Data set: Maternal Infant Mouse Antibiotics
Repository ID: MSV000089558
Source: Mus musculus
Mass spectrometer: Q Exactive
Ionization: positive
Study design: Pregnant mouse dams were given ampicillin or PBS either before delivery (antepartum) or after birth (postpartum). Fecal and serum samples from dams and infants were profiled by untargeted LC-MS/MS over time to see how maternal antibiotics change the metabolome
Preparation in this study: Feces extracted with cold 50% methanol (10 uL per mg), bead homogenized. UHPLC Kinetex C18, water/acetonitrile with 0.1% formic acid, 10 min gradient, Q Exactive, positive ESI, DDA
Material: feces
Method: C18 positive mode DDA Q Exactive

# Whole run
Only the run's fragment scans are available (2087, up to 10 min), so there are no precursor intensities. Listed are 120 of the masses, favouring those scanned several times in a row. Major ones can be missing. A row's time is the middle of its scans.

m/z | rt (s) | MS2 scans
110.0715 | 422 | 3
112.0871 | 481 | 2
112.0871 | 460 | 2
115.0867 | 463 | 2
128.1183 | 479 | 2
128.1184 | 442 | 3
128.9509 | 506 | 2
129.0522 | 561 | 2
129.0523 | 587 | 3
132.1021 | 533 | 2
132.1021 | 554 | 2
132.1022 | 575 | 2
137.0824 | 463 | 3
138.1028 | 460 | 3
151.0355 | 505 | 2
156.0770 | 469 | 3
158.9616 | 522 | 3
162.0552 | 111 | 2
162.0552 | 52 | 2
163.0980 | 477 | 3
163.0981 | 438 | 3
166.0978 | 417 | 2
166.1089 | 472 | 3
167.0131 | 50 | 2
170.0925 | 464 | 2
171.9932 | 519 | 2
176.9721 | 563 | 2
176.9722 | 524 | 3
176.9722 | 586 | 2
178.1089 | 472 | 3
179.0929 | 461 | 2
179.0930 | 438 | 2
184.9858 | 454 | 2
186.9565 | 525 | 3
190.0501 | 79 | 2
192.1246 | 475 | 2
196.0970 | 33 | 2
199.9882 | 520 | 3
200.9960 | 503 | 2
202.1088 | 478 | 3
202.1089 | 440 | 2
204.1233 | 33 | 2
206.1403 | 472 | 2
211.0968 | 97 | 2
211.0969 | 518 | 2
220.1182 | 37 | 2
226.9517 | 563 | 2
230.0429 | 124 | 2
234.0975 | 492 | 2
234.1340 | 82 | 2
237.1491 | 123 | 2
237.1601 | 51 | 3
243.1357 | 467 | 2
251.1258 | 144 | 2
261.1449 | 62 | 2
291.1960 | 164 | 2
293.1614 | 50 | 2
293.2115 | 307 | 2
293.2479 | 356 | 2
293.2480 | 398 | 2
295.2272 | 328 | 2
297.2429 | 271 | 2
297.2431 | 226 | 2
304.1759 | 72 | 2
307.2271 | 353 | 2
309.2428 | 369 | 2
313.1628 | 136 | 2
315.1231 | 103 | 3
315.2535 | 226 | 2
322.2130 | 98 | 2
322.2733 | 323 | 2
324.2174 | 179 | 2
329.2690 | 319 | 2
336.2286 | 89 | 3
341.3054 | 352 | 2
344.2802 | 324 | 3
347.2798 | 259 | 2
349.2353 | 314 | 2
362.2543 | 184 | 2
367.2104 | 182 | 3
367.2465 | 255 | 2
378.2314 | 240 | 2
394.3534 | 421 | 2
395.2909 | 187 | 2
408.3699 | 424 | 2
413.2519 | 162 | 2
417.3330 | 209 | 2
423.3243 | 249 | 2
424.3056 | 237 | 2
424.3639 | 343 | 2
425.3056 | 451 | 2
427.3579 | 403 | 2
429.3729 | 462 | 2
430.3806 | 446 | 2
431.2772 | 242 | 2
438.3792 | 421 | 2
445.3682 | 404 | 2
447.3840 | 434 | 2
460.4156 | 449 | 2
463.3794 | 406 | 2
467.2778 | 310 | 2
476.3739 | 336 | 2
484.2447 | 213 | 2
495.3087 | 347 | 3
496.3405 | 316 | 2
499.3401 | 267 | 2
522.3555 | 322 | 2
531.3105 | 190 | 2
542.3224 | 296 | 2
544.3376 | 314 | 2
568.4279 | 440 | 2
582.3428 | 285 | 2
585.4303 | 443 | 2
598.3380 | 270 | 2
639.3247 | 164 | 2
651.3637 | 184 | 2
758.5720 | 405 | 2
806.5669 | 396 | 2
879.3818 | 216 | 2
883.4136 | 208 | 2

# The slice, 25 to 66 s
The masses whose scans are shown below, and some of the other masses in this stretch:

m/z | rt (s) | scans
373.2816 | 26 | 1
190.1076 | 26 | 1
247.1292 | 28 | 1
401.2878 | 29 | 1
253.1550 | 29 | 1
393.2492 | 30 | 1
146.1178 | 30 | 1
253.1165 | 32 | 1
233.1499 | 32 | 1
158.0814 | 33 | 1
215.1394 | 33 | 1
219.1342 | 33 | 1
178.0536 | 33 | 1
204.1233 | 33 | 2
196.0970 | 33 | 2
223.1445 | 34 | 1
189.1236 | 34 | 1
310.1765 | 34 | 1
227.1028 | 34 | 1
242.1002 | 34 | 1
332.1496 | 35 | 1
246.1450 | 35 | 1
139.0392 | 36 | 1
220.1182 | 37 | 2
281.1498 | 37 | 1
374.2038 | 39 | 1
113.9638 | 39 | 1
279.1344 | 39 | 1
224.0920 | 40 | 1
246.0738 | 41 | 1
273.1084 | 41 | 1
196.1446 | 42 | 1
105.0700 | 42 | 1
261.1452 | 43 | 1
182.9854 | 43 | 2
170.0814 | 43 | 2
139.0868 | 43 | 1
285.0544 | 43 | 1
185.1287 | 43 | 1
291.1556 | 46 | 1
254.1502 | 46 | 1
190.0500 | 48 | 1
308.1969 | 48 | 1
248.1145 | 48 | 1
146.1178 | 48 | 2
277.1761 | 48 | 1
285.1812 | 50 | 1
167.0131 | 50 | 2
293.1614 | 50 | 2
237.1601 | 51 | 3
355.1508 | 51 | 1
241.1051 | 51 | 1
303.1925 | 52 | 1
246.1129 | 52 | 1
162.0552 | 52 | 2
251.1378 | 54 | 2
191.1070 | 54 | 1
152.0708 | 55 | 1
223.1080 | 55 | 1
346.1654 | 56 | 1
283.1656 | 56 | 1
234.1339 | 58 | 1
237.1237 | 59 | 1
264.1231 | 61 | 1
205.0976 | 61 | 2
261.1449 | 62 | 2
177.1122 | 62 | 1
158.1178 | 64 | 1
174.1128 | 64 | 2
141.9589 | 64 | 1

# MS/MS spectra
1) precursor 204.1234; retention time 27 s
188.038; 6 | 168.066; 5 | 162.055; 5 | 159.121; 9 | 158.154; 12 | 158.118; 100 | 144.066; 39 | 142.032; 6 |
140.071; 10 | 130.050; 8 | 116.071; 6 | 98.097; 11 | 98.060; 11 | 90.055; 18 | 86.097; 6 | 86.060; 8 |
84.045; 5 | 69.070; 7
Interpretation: The ion is C9H18NO4+. This scan alone may not settle the call. (p = 0.98).
Annotated peaks: 69.070 = C5H9+ loss of C4H9NO4; 84.045 = C4H6NO+ loss of C5H12O3; 86.060 = C4H8NO+ loss of C5H10O3; 86.097 = C5H12N+ loss of C4H6O4; 90.055 = C3H8NO2+ loss of C6H10O2; 98.060 = C5H8NO+ loss of C4H10O3; 98.097 = C6H12N+ loss of C3H6O4; 116.071 = C5H10NO2+ loss of C4H8O2; 130.050 = C5H8NO3+ loss of C4H10O; 140.071 = C7H10NO2+; 144.066 = C6H10NO3+ loss of C3H8O; 158.118 = C8H16NO2+ loss of CH2O2

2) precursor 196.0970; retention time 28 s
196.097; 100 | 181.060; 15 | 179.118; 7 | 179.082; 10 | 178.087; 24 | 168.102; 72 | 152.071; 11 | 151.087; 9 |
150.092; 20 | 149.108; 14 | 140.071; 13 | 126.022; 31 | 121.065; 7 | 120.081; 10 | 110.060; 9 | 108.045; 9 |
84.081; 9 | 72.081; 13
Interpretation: Likely formula C10H13NO3 ([M+H]+, ion C10H14NO3+). (p = 0.72).
Annotated peaks: 72.081 = C4H10N+ loss of C6H4O3; 84.081 = C5H10N+ loss of C5H4O3; 108.045 = C6H6NO+ loss of C4H8O2; 110.060 = C6H8NO+ loss of C4H6O2; 120.081 = C8H10N+ loss of C2H4O3; 121.065 = C8H9O+ loss of C2H5NO2; 140.071 = C7H10NO2+ loss of C3H4O; 150.092 = C9H12NO+ loss of CH2O2; 152.071 = C8H10NO2+ loss of C2H4O; 168.102 = C9H14NO2+ loss of CO; 178.087 = C10H12NO2+ loss of H2O; 196.097 = precursor

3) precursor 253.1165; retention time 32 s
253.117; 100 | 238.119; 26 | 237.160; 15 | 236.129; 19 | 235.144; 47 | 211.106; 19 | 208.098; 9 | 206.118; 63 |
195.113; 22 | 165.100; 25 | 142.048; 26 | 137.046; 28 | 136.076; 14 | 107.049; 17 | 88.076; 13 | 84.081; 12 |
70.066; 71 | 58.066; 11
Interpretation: Likely formula C10H18N2O4 ([M+Na]+, ion C10H18N2NaO4+). Another ion of the same compound would help confirm this. (p = 0.90).
Annotated peaks: 58.066 = C3H8N+ loss of C7H10NNaO4; 70.066 = C4H8N+ loss of C6H10NNaO4; 84.081 = C5H10N+ loss of C5H8NNaO4; 88.076 = C4H10NO+ loss of C6H8NNaO3; 107.049 = C7H7O+; 136.076 = C8H10NO+; 142.048 = C4H9NNaO3+ loss of C6H9NO; 165.100 = C7H14N2NaO+ loss of C3H4O3; 195.113 = C10H15N2O2+; 211.106 = C8H16N2NaO3+ loss of C2H2O; 253.117 = precursor

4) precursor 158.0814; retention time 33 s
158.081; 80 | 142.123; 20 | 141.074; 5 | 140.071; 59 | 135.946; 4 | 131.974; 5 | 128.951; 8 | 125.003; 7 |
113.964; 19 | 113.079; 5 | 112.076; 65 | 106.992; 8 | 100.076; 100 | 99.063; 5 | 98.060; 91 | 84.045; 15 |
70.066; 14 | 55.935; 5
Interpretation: Likely formula C7H11NO3 ([M+H]+, ion C7H12NO3+). (p = 0.79).
Annotated peaks: 70.066 = C4H8N+ loss of C3H4O3; 84.045 = C4H6NO+ loss of C3H6O2; 98.060 = C5H8NO+ loss of C2H4O2; 100.076 = C5H10NO+ loss of C2H2O2; 112.076 = C6H10NO+ loss of CH2O2; 140.071 = C7H10NO2+ loss of H2O; 158.081 = precursor
Chance of each structure for C7H11NO3 [M+H]+: N-acetylproline, CC(=O)N1CCCC1C(=O)O 0.14; other 0.86

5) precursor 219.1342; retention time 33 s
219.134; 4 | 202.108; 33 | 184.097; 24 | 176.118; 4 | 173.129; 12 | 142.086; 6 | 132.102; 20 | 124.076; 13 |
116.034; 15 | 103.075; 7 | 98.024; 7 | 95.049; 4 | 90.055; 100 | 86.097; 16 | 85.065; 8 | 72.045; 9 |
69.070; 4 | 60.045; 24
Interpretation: The ion is C9H19N2O4+. (p = 1.00). Class: Carboxylic acids and derivatives.
Annotated peaks: 60.045 = C2H6NO+ loss of C7H13NO3; 72.045 = C3H6NO+ loss of C6H13NO3; 85.065 = C5H9O+ loss of C4H10N2O3; 86.097 = C5H12N+ loss of C4H7NO4; 90.055 = C3H8NO2+ loss of C6H11NO2; 95.049 = C6H7O+; 98.024 = C4H4NO2+; 103.075 = C5H11O2+ loss of C4H8N2O2; 116.034 = C4H6NO3+ loss of C5H13NO; 124.076 = C7H10NO+; 132.102 = C6H14NO2+ loss of C3H5NO2; 142.086 = C7H12NO2+ loss of C2H7NO2; 173.129 = C8H17N2O2+ loss of CH2O2; 184.097 = C9H14NO3+ loss of H2O + NH3; 202.108 = C9H16NO4+ loss of NH3; 219.134 = precursor

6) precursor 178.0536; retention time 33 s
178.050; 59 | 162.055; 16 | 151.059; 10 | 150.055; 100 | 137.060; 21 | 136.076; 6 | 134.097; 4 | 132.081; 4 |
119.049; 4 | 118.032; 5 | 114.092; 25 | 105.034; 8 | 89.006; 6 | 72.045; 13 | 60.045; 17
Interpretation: Fragments with one fitting formula: 114.092 C6H12NO+, 72.045 C3H6NO+, 60.045 C2H6NO+.

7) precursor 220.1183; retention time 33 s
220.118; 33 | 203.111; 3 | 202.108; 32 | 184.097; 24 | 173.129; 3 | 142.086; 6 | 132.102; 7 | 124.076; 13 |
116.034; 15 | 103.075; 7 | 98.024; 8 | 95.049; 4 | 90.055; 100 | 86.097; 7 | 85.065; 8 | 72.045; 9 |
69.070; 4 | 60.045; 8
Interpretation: [M+H]+ of pantothenic acid (C9H17NO5); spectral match. CC(C)(CO)C(O)C(=O)NCCC(=O)O.
Annotated peaks: 69.070 = C5H9+ loss of C4H9NO5; 72.045 = C3H6NO+ loss of C6H12O4; 85.065 = C5H9O+ loss of C4H9NO4; 86.097 = C5H12N+ loss of C4H6O5; 90.055 = C3H8NO2+ loss of C6H10O3; 95.049 = C6H7O+; 98.024 = C4H4NO2+; 103.075 = C5H11O2+ from *C(O)C(C)(C)CO; 116.034 = C4H6NO3+ from *C(=O)NCCC(=O)O; 124.076 = C7H10NO+; 142.086 = C7H12NO2+ loss of C2H6O3; 184.097 = C9H14NO3+ loss of 2 H2O; 202.108 = C9H16NO4+ loss of H2O; 220.118 = precursor

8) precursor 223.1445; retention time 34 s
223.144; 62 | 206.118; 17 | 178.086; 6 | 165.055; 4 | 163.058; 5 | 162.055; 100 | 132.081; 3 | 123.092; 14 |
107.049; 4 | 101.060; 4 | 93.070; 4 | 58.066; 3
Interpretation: Likely formula C12H15NO2 ([M+NH4]+, ion C12H19N2O2+). Some main peaks are unassigned, so the spectrum may be mixed.

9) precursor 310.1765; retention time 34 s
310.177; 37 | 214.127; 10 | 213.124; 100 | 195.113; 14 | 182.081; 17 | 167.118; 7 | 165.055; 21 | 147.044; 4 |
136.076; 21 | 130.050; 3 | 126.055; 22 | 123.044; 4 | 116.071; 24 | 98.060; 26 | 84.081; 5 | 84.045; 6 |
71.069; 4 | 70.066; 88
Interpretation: Likely Pro-Pro-Pro, O=C(O)C1CCCN1C(=O)C1CCCN1C(=O)C1CCCN1 or a close isomer (C15H23N3O4, [M+H]+). (p = 0.76).
Annotated peaks: 70.066 = C4H8N+; 84.045 = C4H6NO+; 84.081 = C5H10N+; 98.060 = C5H8NO+; 116.071 = C5H10NO2+ loss of C10H14N2O2; 123.044 = C7H7O2+ loss of C8H17N3O2; 126.055 = C6H8NO2+ loss of C9H16N2O2; 136.076 = C8H10NO+ loss of C7H14N2O3; 147.044 = C9H7O2+ loss of C6H17N3O2; 165.055 = C9H9O3+ loss of C6H15N3O; 167.118 = C9H15N2O+ loss of C6H9NO3; 182.081 = C9H12NO3+ loss of C6H12N2O; 195.113 = C10H15N2O2+ loss of C5H9NO2; 213.124 = C10H17N2O3+ loss of C5H7NO; 310.177 = precursor

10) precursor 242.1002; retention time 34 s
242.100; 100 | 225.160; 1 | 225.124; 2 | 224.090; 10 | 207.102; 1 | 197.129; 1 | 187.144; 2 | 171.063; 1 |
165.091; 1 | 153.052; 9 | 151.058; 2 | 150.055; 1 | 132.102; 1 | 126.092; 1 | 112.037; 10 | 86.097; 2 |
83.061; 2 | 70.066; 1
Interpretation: Elutes with scan 7, and the two masses fit one molecule, C9H17NO5, as [M+H]+ there and [M+Na]+ here. [M+Na]+ of C9H17NO5, probably pantothenic acid, CC(C)(CO)C(O)C(=O)NCCC(=O)O. (p = 0.79).
Annotated peaks: 70.066 = C4H8N+ loss of C5H9NaO5; 86.097 = C5H12N+ loss of C4H5NaO5; 112.037 = C3H7NNaO2+ loss of C6H10O3; 126.092 = C7H12NO+ loss of C2H5NaO4; 132.102 = C6H14NO2+ loss of C3H3NaO3; 150.055 = C8H8NO2+; 153.052 = C6H10NaO3+ loss of C3H7NO2; 171.063 = C6H12NaO4+ loss of C3H5NO; 224.090 = C9H15NNaO4+ loss of H2O; 242.100 = precursor
Chance of each structure for C9H17NO5 [M+Na]+: pantothenic acid, CC(C)(CO)C(O)C(=O)NCCC(=O)O 0.79; other 0.21

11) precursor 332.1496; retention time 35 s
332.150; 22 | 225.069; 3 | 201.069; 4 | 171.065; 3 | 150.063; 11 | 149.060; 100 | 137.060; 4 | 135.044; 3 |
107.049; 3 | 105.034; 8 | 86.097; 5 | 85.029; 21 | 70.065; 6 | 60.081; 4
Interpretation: Likely Diethylene glycol dibenzoate, O=C(OCCOCCOC(=O)c1ccccc1)c1ccccc1 or a close isomer (C18H18O5, [M+NH4]+). (p = 0.82).
Annotated peaks: 85.029 = C4H5O2+; 105.034 = C7H5O+; 137.060 = C8H9O2+ loss of C10H13NO3; 149.060 = C9H9O2+ loss of C9H13NO3; 201.069 = C16H9+; 332.150 = precursor
Chance of each structure for C18H18O5 [M+NH4]+: Diethylene glycol dibenzoate, O=C(OCCOCCOC(=O)c1ccccc1)c1ccccc1 0.45; other 0.55

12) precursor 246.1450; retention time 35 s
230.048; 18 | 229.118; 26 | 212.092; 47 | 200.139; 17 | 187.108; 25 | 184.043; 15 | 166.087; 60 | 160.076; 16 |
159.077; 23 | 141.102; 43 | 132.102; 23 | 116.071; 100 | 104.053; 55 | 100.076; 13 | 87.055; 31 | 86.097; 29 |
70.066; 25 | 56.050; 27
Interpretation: Likely formula C10H19N3O4 ([M+H]+, ion C10H20N3O4+). (p = 0.96).
Annotated peaks: 56.050 = C3H6N+ loss of C7H14N2O4; 70.066 = C4H8N+ loss of C6H12N2O4; 86.097 = C5H12N+ loss of C5H8N2O4; 87.055 = C3H7N2O+ loss of C7H13NO3; 100.076 = C5H10NO+ loss of C5H10N2O3; 116.071 = C5H10NO2+ loss of C5H10N2O2; 132.102 = C6H14NO2+ loss of C4H6N2O2; 141.102 = C7H13N2O+ loss of C3H7NO3; 159.077 = C6H11N2O3+ loss of C4H9NO; 166.087 = C9H12NO2+; 187.108 = C8H15N2O3+ loss of C2H5NO; 200.139 = C9H18N3O2+ loss of CH2O2; 229.118 = C10H17N2O4+ loss of NH3
Chance of each structure for C10H19N3O4 [M+H]+: Asparaginyl-Isoleucine, CCC(C)C(NC(=O)C(N)CC(N)=O)C(=O)O 0.07; Asn-Leu, CC(C)CC(NC(=O)C(N)CC(N)=O)C(=O)O 0.05; other 0.88

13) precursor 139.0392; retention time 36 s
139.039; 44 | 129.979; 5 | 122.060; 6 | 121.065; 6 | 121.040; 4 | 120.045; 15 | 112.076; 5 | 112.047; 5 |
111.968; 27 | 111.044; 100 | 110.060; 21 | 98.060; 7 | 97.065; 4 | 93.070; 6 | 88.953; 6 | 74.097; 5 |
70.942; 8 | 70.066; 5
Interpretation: Likely formula C7H6O3 ([M+H]+, ion C7H7O3+). (p = 0.72).
Annotated peaks: 111.044 = C6H7O2+ loss of CO; 139.039 = precursor
Chance of each structure for C7H6O3 [M+H]+: COC1=CC(=O)C=CC1=O 0.11; 4-methoxycyclohexa-3,5-diene-1,2-dione, COC1=CC(=O)C(=O)C=C1 0.10; 2,5-Dihydroxybenzaldehyde, O=Cc1cc(O)ccc1O 0.05; 2-hydroxy-5-methylcyclohexa-2,5-diene-1,4-dione, CC1=CC(=O)C(O)=CC1=O 0.05; other 0.69

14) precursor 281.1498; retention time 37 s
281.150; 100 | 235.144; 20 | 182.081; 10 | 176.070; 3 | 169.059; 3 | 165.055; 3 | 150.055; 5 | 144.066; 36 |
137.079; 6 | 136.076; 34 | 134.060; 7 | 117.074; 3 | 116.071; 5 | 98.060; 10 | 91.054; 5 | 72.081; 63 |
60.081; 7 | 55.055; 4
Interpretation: [M+H]+ of C14H20N2O4; a weak lead is Val-Tyr, CC(C)C(N)C(=O)NC(Cc1ccc(O)cc1)C(=O)O or something close to it. (p = 0.66).
Annotated peaks: 55.055 = C4H7+; 60.081 = C3H10N+; 72.081 = C4H10N+; 91.054 = C7H7+ loss of C7H14N2O4; 98.060 = C5H8NO+ loss of C9H13NO3; 116.071 = C5H10NO2+ loss of C9H11NO2; 134.060 = C8H8NO+ loss of C6H13NO3; 136.076 = C8H10NO+ loss of C6H11NO3; 144.066 = C6H10NO3+ loss of C8H11NO; 150.055 = C8H8NO2+ loss of C6H13NO2; 165.055 = C9H9O3+ loss of C5H12N2O; 176.070 = C10H10NO2+ loss of C4H11NO2; 182.081 = C9H12NO3+ loss of C5H9NO; 235.144 = C13H19N2O2+ loss of CH2O2; 281.150 = precursor

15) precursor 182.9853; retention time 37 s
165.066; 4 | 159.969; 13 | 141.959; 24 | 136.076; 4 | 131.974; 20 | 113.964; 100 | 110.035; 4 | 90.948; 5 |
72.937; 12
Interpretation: Likely inorganic or metal-containing ion. (p = 0.80)

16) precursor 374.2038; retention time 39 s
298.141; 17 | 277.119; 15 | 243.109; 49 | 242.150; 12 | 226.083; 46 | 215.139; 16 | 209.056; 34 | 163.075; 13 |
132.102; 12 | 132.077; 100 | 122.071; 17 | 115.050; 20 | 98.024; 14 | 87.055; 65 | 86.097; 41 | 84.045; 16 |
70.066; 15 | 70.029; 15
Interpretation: [M+H]+ of C15H27N5O6; a weak lead is Asn-Gln-Ile, CCC(C)C(NC(=O)C(CCC(N)=O)NC(=O)C(N)CC(N)=O)C(=O)O or something close to it. (p = 0.51).
Annotated peaks: 70.029 = C3H4NO+; 70.066 = C4H8N+; 84.045 = C4H6NO+; 86.097 = C5H12N+; 87.055 = C3H7N2O+; 98.024 = C4H4NO2+; 115.050 = C4H7N2O2+; 122.071 = C6H8N3+; 132.077 = C4H10N3O2+; 132.102 = C6H14NO2+; 163.075 = C10H11O2+; 215.139 = C10H19N2O3+ loss of C5H9N3O3; 226.083 = C9H12N3O4+ loss of C6H16N2O2; 242.150 = C11H20N3O3+ loss of C4H8N2O3; 243.109 = C9H15N4O4+ loss of C6H13NO2; 277.119 = C14H17N2O4+; 298.141 = C13H20N3O5+ loss of C2H8N2O
Chance of each structure for C15H27N5O6 [M+H]+: Asn-Gln-Ile, CCC(C)C(NC(=O)C(CCC(N)=O)NC(=O)C(N)CC(N)=O)C(=O)O 0.20; Asn-Gln-Leu, CC(C)CC(NC(=O)C(CCC(N)=O)NC(=O)C(N)CC(N)=O)C(=O)O 0.11; other 0.69

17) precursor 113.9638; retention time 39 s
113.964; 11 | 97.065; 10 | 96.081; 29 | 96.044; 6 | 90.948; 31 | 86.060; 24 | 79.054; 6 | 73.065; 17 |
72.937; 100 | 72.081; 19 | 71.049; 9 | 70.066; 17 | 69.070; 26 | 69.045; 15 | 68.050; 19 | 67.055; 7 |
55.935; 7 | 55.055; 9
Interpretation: Likely iron adduct ion: FeC2H4NO+. (p = 0.97)

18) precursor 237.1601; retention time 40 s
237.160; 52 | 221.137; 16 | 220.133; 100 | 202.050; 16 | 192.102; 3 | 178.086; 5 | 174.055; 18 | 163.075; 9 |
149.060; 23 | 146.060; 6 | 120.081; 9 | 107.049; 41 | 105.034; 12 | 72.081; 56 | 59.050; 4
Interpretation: Tentatively N-(4-aminobutyl)-3-(4-hydroxyphenyl)propanimidic acid, NCCCCNC(=O)CCc1ccc(O)cc1 (C13H20N2O2, [M+H]+). (p = 0.53).
Annotated peaks: 59.050 = C3H7O+ loss of C10H14N2O; 72.081 = C4H10N+ loss of C9H11NO2; 105.034 = C7H5O+ loss of C6H16N2O; 107.049 = C7H7O+ loss of C6H14N2O; 120.081 = C8H10N+ loss of C5H11NO2; 149.060 = C9H9O2+ loss of C4H12N2; 163.075 = C10H11O2+ loss of C3H10N2; 178.086 = C10H12NO2+ loss of C3H9N; 220.133 = C13H18NO2+ loss of NH3; 237.160 = precursor
Chance of each structure for C13H20N2O2 [M+H]+: N-(4-aminobutyl)-3-(4-hydroxyphenyl)propanimidic acid, NCCCCNC(=O)CCc1ccc(O)cc1 0.53; N-(4-aminobutyl)-3-(2-hydroxyphenyl)propanamide, NCCCCNC(=O)CCc1ccccc1O 0.09; other 0.38

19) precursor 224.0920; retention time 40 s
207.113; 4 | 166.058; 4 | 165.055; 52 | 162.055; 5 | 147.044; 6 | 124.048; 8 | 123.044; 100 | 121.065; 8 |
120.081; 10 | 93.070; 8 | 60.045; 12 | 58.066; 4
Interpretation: Likely formula C11H13NO4 ([M+H]+, ion C11H14NO4+). (p = 0.91).
Annotated peaks: 60.045 = C2H6NO+ loss of C9H8O3; 93.070 = C7H9+ loss of C4H5NO4; 120.081 = C8H10N+ loss of C3H4O4; 121.065 = C8H9O+ loss of C3H5NO3; 123.044 = C7H7O2+ loss of C4H7NO2; 147.044 = C9H7O2+ loss of C2H7NO2; 162.055 = C9H8NO2+ loss of C2H6O2; 165.055 = C9H9O3+ loss of C2H5NO

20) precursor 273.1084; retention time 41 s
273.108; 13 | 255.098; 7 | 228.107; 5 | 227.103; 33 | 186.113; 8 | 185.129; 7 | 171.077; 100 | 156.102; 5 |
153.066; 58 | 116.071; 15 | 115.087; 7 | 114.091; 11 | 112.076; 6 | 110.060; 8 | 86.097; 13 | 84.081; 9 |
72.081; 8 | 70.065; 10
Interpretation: Likely formula C11H16N2O6 ([M+H]+, ion C11H17N2O6+). (p = 0.85).
Annotated peaks: 70.065 = C4H8N+; 72.081 = C4H10N+; 84.081 = C5H10N+ loss of C6H7NO6; 86.097 = C5H12N+ loss of C6H5NO6; 110.060 = C6H8NO+ loss of C5H9NO5; 112.076 = C6H10NO+ loss of C5H7NO5; 114.091 = C6H12NO+ loss of C5H5NO5; 115.087 = C5H11N2O+ loss of C6H6O5; 116.071 = C5H10NO2+ loss of C6H7NO4; 153.066 = C7H9N2O2+ loss of C4H8O4; 156.102 = C8H14NO2+ loss of C3H3NO4; 171.077 = C7H11N2O3+ loss of C4H6O3; 185.129 = C9H17N2O2+ loss of C2O4; 186.113 = C9H16NO3+ loss of C2HNO3; 227.103 = C10H15N2O4+ loss of CH2O2; 255.098 = C11H15N2O5+ loss of H2O; 273.108 = precursor

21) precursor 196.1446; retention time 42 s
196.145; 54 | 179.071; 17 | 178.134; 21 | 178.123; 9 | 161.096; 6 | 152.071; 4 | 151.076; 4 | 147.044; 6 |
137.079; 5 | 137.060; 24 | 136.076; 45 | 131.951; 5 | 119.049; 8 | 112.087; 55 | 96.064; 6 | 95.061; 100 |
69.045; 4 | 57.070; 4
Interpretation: Likely formula C10H17N3O ([M+H]+, ion C10H18N3O+). (p = 0.96).
Annotated peaks: 57.070 = C4H9+ loss of C6H9N3O; 69.045 = C3H5N2+ loss of C7H13NO; 95.061 = C5H7N2+ loss of C5H11NO; 112.087 = C5H10N3+ loss of C5H8O; 136.076 = C8H10NO+ loss of C2H8N2; 178.134 = C10H16N3+ loss of H2O; 196.145 = precursor

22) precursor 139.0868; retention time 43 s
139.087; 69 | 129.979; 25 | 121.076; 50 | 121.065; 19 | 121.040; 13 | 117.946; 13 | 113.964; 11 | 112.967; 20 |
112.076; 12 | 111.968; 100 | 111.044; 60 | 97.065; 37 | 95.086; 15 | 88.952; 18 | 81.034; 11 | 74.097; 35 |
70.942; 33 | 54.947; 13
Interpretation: Likely formula C7H10N2O ([M+H]+, ion C7H11N2O+).

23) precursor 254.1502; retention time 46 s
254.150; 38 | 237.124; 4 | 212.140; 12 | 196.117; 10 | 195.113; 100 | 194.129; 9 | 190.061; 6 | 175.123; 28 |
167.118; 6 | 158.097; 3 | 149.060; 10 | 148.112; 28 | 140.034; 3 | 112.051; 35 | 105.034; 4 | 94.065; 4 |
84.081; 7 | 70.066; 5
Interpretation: Ion formula probably C12H20N3O3+. (p = 0.72).
Annotated peaks: 70.066 = C4H8N+ loss of C8H12N2O3; 84.081 = C5H10N+ loss of C7H10N2O3; 94.065 = C6H8N+ loss of C6H12N2O3; 112.051 = C4H6N3O+ loss of C8H14O2; 148.112 = C10H14N+ loss of C2H6N2O3; 149.060 = C9H9O2+ loss of C3H11N3O; 167.118 = C9H15N2O+ loss of C3H5NO2; 175.123 = C11H15N2+ loss of CH5NO3; 194.129 = C10H16N3O+ loss of C2H4O2; 195.113 = C10H15N2O2+ loss of C2H5NO; 212.140 = C10H18N3O2+ loss of C2H2O; 237.124 = C12H17N2O3+ loss of NH3; 254.150 = precursor

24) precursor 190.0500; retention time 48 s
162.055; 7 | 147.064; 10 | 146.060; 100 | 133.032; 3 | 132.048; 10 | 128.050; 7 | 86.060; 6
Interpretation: Likely formula C10H7NO3 ([M+H]+, ion C10H8NO3+). (p = 0.88).
Annotated peaks: 128.050 = C9H6N+ loss of CH2O3; 146.060 = C9H8NO+ loss of CO2; 162.055 = C9H8NO2+ loss of CO

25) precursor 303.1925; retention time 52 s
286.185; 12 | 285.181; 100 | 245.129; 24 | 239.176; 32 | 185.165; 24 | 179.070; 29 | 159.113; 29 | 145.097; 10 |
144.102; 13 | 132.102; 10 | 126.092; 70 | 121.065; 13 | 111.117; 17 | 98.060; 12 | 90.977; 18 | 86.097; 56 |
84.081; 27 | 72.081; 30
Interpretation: Likely formula C14H26N2O5 ([M+H]+, ion C14H27N2O5+). (p = 0.94).
Annotated peaks: 72.081 = C4H10N+; 84.081 = C5H10N+; 86.097 = C5H12N+; 98.060 = C5H8NO+; 111.117 = C8H15+ loss of C6H12N2O5; 121.065 = C8H9O+; 126.092 = C7H12NO+ loss of C7H15NO4; 132.102 = C6H14NO2+ loss of C8H13NO3; 144.102 = C7H14NO2+ loss of C7H13NO3; 145.097 = C6H13N2O2+ loss of C8H14O3; 159.113 = C7H15N2O2+ loss of C7H12O3; 185.165 = C10H21N2O+ loss of C4H6O4; 239.176 = C13H23N2O2+ loss of CH2O2 + H2O; 285.181 = C14H25N2O4+ loss of H2O

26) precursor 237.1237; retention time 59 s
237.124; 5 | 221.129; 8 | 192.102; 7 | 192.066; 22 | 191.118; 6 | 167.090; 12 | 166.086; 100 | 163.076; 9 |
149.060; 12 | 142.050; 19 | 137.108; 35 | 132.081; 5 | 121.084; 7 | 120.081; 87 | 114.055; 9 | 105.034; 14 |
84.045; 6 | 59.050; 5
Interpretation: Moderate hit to Ala-phe, CC(N)C(=O)NC(Cc1ccccc1)C(=O)O; C12H16N2O3 as [M+H]+. The formula is firmer than the structure.
Annotated peaks: 120.081 = C8H10N+ loss of C4H7NO3; 149.060 = C9H9O2+ loss of C3H8N2O; 166.086 = C9H12NO2+ loss of C3H5NO; 191.118 = C11H15N2O+ loss of CH2O2; 237.124 = precursor

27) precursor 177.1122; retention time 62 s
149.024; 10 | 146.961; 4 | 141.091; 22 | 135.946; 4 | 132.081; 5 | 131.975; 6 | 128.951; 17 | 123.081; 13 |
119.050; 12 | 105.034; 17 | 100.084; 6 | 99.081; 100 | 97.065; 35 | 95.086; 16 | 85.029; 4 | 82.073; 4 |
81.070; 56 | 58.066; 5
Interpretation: Likely formula C8H16O4 ([M+H]+, ion C8H17O4+). (p = 0.95).
Annotated peaks: 81.070 = C6H9+; 95.086 = C7H11+; 97.065 = C6H9O+; 99.081 = C6H11O+ loss of C2H6O3; 123.081 = C8H11O+ loss of 3 H2O; 141.091 = C8H13O2+ loss of 2 H2O

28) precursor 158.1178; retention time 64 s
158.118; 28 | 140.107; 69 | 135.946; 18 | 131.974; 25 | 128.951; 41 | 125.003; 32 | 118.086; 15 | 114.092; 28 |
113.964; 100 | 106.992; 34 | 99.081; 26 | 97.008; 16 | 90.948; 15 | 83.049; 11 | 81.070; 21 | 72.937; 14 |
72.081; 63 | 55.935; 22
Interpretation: The ion is C8H16NO2+. Some main peaks are unassigned, so the spectrum may be mixed.

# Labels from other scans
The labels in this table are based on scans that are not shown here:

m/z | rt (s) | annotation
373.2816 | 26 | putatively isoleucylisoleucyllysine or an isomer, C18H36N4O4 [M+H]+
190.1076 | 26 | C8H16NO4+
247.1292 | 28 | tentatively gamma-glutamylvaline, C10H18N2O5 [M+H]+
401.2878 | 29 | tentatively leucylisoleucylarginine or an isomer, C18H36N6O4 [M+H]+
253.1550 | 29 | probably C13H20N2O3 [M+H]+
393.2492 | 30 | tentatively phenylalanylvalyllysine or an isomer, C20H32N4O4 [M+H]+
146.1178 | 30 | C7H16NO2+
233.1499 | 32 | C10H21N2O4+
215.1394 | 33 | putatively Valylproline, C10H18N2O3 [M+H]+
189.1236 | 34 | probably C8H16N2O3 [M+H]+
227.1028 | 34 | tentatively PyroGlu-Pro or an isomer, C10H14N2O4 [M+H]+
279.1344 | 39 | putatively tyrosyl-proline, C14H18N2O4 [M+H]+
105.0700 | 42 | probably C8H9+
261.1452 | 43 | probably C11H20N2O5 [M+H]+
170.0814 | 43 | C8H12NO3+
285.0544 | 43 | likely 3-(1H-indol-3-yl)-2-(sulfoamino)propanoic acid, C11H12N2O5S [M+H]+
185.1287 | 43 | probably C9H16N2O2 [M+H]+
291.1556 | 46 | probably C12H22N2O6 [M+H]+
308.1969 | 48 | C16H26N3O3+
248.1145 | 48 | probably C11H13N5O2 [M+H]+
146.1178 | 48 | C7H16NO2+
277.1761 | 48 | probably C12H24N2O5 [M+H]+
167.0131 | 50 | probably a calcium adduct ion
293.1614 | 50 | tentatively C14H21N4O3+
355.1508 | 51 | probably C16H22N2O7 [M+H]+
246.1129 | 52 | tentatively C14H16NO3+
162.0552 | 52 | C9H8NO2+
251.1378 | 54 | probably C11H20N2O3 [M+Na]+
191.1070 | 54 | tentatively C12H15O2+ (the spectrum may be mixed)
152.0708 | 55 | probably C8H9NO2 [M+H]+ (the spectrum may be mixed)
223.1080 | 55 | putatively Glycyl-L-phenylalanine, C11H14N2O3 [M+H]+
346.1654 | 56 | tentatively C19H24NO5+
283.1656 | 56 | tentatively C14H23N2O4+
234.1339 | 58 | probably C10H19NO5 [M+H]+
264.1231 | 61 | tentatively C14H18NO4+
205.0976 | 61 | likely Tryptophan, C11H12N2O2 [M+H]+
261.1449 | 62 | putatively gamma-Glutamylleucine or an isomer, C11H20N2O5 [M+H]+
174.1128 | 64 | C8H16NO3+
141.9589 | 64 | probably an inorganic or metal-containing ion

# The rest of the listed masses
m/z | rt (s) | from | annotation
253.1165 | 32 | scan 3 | probably C10H18N2O4 [M+Na]+
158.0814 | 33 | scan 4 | probably C7H11NO3 [M+H]+
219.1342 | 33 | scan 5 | C9H19N2O4+
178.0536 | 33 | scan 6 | not assigned
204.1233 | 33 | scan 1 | probably C9H18NO4+
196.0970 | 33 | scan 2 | probably C10H13NO3 [M+H]+
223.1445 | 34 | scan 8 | probably C12H15NO2 [M+NH4]+ (the spectrum may be mixed)
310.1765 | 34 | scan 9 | likely Pro-Pro-Pro or an isomer, C15H23N3O4 [M+H]+
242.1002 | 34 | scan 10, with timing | probably [M+Na]+ of the molecule that gives 220.1182 (putatively pantothenic acid)
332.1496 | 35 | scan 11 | likely Diethylene glycol dibenzoate or an isomer, C18H18O5 [M+NH4]+, usually a lab contaminant
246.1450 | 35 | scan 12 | probably C10H19N3O4 [M+H]+
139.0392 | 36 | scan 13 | probably C7H6O3 [M+H]+
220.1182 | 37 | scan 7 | putatively pantothenic acid, C9H17NO5 [M+H]+
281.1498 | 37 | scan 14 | tentatively Val-Tyr or an isomer, C14H20N2O4 [M+H]+
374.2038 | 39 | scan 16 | tentatively Asn-Gln-Ile or an isomer, C15H27N5O6 [M+H]+
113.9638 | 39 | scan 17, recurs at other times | probably an iron adduct ion (perhaps background, or a peak's tail)
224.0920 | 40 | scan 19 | probably C11H13NO4 [M+H]+
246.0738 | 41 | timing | probably [M+Na]+ of the molecule that gives 224.0920 (C11H13NO4)
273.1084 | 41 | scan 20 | probably C11H16N2O6 [M+H]+
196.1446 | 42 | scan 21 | probably C10H17N3O [M+H]+
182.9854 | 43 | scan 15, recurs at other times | probably an inorganic or metal-containing ion (perhaps background, or a peak's tail)
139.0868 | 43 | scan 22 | probably C7H10N2O [M+H]+
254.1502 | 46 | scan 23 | tentatively C12H20N3O3+
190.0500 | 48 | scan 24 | probably C10H7NO3 [M+H]+
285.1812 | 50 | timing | probably [M+H-H2O]+ of the molecule that gives 303.1925 (C14H26N2O5)
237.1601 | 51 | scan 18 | tentatively N-(4-aminobutyl)-3-(4-hydroxyphenyl)propanimidic acid, C13H20N2O2 [M+H]+
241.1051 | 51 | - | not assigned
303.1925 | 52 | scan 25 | probably C14H26N2O5 [M+H]+
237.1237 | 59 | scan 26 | tentatively Ala-phe or an isomer, C12H16N2O3 [M+H]+
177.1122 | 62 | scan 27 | probably C8H16O4 [M+H]+
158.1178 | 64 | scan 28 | probably C8H16NO2+ (the spectrum may be mixed)

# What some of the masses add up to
- At 37 s, 2 masses probably come from one molecule, putatively pantothenic acid (C9H17NO5): 220.1182 [M+H]+ and 242.1002 [M+Na]+.
- At 40 s, 2 masses probably come from one molecule, C11H13NO4: 224.0920 [M+H]+ and 246.0738 [M+Na]+.
- At 52 s, 2 masses probably come from one molecule, C14H26N2O5: 303.1925 [M+H]+ and 285.1812 [M+H-H2O]+.